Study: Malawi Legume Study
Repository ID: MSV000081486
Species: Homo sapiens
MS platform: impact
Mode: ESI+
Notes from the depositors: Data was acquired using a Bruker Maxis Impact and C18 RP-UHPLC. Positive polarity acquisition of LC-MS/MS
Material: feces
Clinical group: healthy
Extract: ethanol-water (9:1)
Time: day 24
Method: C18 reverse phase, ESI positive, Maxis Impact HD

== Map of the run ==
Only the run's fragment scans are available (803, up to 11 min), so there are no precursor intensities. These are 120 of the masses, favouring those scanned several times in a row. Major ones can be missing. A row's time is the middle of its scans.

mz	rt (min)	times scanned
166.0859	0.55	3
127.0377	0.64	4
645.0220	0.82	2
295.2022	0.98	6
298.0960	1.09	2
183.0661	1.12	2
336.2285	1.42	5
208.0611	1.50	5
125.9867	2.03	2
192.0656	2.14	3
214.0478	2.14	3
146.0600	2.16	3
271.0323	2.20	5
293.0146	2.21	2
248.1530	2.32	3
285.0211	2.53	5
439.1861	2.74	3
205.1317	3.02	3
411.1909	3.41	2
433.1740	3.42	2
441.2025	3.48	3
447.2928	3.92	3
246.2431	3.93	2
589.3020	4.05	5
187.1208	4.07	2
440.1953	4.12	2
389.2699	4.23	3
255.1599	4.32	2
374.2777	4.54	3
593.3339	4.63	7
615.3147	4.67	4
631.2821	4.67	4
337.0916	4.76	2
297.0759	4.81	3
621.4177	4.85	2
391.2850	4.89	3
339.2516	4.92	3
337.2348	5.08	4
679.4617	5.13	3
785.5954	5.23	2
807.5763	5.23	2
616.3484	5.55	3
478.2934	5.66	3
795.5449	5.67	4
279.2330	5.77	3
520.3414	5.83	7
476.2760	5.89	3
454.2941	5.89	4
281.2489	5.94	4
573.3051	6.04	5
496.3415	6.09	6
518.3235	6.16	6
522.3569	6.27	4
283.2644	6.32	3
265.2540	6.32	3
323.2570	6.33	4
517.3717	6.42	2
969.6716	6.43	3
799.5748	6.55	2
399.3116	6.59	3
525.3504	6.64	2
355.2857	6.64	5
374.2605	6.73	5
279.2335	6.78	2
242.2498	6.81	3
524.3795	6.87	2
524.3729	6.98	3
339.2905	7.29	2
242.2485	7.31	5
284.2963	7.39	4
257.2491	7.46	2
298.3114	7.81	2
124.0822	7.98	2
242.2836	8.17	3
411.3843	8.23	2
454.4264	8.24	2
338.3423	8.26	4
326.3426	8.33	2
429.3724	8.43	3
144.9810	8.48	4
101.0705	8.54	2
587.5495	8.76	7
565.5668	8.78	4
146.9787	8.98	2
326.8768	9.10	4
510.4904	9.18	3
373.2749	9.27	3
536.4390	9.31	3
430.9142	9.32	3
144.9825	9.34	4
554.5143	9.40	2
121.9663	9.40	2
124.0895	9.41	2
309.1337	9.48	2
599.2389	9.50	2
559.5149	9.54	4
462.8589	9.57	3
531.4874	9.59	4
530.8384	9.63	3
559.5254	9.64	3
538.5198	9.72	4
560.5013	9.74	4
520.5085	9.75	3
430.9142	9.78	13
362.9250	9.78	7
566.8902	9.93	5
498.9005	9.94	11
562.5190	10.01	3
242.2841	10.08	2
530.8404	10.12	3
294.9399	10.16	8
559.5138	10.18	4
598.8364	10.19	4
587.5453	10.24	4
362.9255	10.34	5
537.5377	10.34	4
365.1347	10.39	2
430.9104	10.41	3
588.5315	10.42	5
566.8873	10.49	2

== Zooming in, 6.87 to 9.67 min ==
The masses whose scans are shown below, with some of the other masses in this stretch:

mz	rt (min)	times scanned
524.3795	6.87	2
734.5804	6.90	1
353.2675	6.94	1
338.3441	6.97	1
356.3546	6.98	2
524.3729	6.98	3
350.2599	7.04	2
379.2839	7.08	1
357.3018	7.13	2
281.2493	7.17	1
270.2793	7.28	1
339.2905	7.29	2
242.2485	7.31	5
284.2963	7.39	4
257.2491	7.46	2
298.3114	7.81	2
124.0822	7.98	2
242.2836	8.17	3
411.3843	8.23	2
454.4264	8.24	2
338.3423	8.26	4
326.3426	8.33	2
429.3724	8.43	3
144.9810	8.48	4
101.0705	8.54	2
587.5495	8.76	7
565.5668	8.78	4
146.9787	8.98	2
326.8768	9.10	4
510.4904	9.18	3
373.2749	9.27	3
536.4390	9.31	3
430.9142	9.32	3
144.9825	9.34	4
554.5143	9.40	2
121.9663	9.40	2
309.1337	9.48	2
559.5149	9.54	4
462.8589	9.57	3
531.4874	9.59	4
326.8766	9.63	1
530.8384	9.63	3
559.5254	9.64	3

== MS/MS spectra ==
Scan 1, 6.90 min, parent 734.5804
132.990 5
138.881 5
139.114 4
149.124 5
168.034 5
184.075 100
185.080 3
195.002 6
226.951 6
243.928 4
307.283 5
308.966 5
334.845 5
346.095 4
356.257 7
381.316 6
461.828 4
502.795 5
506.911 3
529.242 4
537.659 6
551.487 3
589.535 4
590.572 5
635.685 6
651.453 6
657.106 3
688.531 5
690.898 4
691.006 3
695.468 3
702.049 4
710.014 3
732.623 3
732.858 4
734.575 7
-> Tentatively the lipid SM 34:2;O3 (C39H77N2O7P, [M+NH4]+). Estimated probability 0.56.
Peaks:
  734.575 C39H81N3O7P+ (precursor)
  688.531 C38H75NO7P+ (CH6N2 lost)

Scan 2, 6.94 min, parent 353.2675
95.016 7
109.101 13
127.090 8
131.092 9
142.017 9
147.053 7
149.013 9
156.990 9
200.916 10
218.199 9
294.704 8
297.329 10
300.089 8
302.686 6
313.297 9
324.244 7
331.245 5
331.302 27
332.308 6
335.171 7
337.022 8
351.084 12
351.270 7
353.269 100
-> Tentative composition C21H37O4+. This scan alone may not settle the call.

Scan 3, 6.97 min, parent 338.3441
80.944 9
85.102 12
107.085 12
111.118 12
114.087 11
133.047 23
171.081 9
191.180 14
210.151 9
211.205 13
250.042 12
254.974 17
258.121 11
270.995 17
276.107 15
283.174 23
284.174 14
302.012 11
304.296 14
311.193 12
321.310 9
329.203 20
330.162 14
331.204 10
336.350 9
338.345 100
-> Tentative composition C22H44NO+. This scan alone may not settle the call.

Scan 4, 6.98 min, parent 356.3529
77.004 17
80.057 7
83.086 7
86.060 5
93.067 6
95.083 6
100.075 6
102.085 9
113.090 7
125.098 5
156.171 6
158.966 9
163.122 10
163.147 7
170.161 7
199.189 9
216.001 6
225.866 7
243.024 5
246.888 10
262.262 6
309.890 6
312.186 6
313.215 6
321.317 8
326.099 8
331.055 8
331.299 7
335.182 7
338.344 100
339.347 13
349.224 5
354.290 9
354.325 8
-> Likely formula C22H45NO2 ([M+H]+, ion C22H46NO2+). Estimated probability 0.80.
Peaks:
  338.344 C22H44NO+ (H2O lost)
  321.317 C22H41O+ (H2O + NH3 lost)
  163.147 C12H19+
  100.075 C5H10NO+
  86.060 C4H8NO+
  83.086 C6H11+

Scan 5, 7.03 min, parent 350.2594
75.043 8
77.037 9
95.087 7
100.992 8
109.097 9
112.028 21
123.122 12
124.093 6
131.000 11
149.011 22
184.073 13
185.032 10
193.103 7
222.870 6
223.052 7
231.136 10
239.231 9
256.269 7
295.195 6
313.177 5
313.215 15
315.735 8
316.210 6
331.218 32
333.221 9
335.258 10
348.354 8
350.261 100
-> By mass alone: 95.087 C7H11+, 75.043 C3H7O2+.

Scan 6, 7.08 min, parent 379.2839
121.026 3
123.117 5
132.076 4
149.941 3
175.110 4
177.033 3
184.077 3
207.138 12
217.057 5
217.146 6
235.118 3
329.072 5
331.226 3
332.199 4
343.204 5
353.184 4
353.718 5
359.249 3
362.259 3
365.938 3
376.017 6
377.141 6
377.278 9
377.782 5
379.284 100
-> Tentative composition C23H39O4+. This scan alone may not settle the call.

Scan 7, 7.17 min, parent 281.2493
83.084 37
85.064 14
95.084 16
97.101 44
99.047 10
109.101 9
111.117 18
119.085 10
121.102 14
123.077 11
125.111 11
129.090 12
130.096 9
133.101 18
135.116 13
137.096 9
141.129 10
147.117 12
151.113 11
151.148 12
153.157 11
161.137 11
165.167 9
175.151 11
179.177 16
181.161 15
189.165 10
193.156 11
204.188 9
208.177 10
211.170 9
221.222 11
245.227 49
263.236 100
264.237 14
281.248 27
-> Likely formula C18H32O2 ([M+H]+, ion C18H33O2+). Estimated probability 0.79. Likely class: Fatty Acyls.
Peaks:
  281.248 C18H33O2+ (precursor)
  263.236 C18H31O+ (H2O lost)
  245.227 C18H29+ (2 H2O lost)
  211.170 C13H23O2+ (C5H10 lost)
  151.148 C11H19+
  147.117 C11H15+
  137.096 C9H13O+
  135.116 C10H15+
  133.101 C10H13+
  129.090 C7H13O2+
  121.102 C9H13+
  119.085 C9H11+
  111.117 C8H15+
  109.101 C8H13+
  97.101 C7H13+
  85.064 C5H9O+

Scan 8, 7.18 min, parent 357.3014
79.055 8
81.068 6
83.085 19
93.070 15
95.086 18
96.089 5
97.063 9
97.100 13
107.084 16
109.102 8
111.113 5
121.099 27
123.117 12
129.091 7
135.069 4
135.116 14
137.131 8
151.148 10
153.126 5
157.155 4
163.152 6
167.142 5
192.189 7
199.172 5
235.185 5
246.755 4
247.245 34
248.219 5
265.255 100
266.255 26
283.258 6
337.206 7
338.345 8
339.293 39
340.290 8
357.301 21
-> The ion is C21H41O4+. This scan alone may not settle the call. Some main peaks are unassigned, so the spectrum may be mixed.

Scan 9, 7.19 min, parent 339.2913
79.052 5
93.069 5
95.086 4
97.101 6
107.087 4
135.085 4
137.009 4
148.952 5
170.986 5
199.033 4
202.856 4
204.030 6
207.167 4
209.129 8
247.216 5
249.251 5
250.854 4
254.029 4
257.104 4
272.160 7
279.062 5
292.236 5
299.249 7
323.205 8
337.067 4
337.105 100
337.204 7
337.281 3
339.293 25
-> The ion is C21H39O3+. This scan alone may not settle the call. Some main peaks are unassigned, so the spectrum may be mixed.

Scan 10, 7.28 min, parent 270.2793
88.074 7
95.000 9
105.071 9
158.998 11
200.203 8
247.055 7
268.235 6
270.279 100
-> Tentative composition C17H36NO+. This scan alone may not settle the call.

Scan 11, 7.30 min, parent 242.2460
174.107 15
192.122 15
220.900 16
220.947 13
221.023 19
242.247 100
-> Tentative composition C15H32NO+. This scan alone may not settle the call.

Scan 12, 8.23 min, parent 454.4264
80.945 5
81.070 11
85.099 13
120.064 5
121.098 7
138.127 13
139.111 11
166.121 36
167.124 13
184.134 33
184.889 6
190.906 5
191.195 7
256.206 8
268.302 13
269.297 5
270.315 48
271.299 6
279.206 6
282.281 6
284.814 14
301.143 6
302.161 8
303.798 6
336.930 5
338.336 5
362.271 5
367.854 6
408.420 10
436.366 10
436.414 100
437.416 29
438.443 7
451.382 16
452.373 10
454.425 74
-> The ion is C28H56NO3+. Estimated probability 0.99.
Peaks:
  454.425 C28H56NO3+ (precursor)
  436.414 C28H54NO2+ (H2O lost)
  408.420 C27H54NO+ (CH2O2 lost)
  282.281 C18H36NO+
  271.299 C18H39O+
  270.315 C18H40N+
  268.302 C18H38N+
  184.134 C10H18NO2+
  139.111 C9H15O+
  138.127 C9H16N+
  120.064 C4H10NO3+
  81.070 C6H9+
Possible structures for C28H55NO3 [M+H]+ (probability):
  0.32 10-(octadecylamino)-10-oxodecanoic acid, CCCCCCCCCCCCCCCCCCNC(=O)CCCCCCCCC(=O)O
  0.68 none of these

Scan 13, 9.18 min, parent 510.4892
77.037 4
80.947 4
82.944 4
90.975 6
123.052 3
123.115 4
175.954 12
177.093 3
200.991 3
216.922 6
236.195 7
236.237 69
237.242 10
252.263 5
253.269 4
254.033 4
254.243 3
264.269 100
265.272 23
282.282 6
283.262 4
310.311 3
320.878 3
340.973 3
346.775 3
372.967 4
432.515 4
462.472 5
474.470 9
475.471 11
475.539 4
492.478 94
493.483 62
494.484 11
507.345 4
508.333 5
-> Cer 32:1;O2, C32H63NO3, [M+H]+; ceramide by its class-specific fragments.
Peaks:
  492.478 C32H62NO2+ (H2O lost)
  474.470 C32H60NO+ (2 H2O lost)
  264.269 C18H34N+
  236.237 C16H30N+

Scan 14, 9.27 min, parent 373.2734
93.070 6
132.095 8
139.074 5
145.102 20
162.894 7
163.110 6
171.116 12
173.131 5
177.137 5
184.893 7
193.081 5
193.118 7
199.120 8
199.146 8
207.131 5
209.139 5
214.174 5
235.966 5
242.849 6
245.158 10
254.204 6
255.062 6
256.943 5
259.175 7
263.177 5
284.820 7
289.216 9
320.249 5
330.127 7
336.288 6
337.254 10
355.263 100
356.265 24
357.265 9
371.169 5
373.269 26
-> The ion is C24H37O3+. Estimated probability 0.99.
Peaks:
  355.263 C24H35O2+ (H2O lost)
  337.254 C24H33O+ (2 H2O lost)
  289.216 C19H29O2+ (C5H8O lost)
  171.116 C13H15+
  145.102 C11H13+
  139.074 C8H11O2+
  93.070 C7H9+

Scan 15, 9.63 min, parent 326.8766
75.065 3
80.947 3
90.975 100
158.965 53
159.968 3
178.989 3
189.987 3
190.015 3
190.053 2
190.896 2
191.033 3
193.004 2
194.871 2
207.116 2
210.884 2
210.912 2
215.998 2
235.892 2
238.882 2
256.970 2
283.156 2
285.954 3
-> Likely salt cluster ion: C2H6O6Cl2Na4K+. Estimated probability 0.97.

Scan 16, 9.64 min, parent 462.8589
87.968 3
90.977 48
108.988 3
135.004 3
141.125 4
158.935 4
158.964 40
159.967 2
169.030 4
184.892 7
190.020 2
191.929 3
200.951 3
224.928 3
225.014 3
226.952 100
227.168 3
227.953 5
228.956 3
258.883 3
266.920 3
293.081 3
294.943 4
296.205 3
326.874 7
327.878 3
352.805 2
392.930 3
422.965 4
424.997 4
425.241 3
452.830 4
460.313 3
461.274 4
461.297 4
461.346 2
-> Likely inorganic or metal-containing ion. This scan alone may not settle the call. Estimated probability 0.65.

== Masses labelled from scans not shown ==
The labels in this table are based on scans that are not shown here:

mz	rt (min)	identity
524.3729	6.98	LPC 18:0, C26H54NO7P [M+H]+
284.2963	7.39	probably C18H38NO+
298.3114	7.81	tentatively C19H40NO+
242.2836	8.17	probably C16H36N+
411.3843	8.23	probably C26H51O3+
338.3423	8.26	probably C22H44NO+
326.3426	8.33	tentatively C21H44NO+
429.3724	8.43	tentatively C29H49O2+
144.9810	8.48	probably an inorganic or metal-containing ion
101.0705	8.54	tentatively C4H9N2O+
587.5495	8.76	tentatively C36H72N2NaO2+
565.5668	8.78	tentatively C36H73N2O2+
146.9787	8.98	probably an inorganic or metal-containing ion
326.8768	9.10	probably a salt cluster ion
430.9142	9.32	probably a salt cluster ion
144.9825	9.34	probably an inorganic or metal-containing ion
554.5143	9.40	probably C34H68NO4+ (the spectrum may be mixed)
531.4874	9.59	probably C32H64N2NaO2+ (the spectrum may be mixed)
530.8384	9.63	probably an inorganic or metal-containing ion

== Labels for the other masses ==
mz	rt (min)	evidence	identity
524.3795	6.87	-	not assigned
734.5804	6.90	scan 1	tentatively SM 34:2;O3, C39H77N2O7P [M+NH4]+
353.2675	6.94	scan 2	tentatively C21H37O4+
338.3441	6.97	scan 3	tentatively C22H44NO+
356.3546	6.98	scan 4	probably C22H45NO2 [M+H]+
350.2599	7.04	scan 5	not assigned
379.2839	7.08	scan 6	tentatively C23H39O4+
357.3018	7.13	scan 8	probably C21H41O4+ (the spectrum may be mixed)
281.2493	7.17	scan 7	probably C18H32O2 [M+H]+
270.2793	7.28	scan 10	tentatively C17H36NO+
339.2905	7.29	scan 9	probably C21H39O3+ (the spectrum may be mixed)
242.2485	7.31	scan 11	tentatively C15H32NO+
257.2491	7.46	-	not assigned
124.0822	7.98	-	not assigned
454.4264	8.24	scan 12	C28H56NO3+
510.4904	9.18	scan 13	Cer 32:1;O2, C32H63NO3 [M+H]+
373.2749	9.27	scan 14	C24H37O3+
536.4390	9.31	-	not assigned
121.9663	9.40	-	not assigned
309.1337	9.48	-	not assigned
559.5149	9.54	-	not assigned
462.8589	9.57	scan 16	probably an inorganic or metal-containing ion
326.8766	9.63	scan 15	probably a salt cluster ion
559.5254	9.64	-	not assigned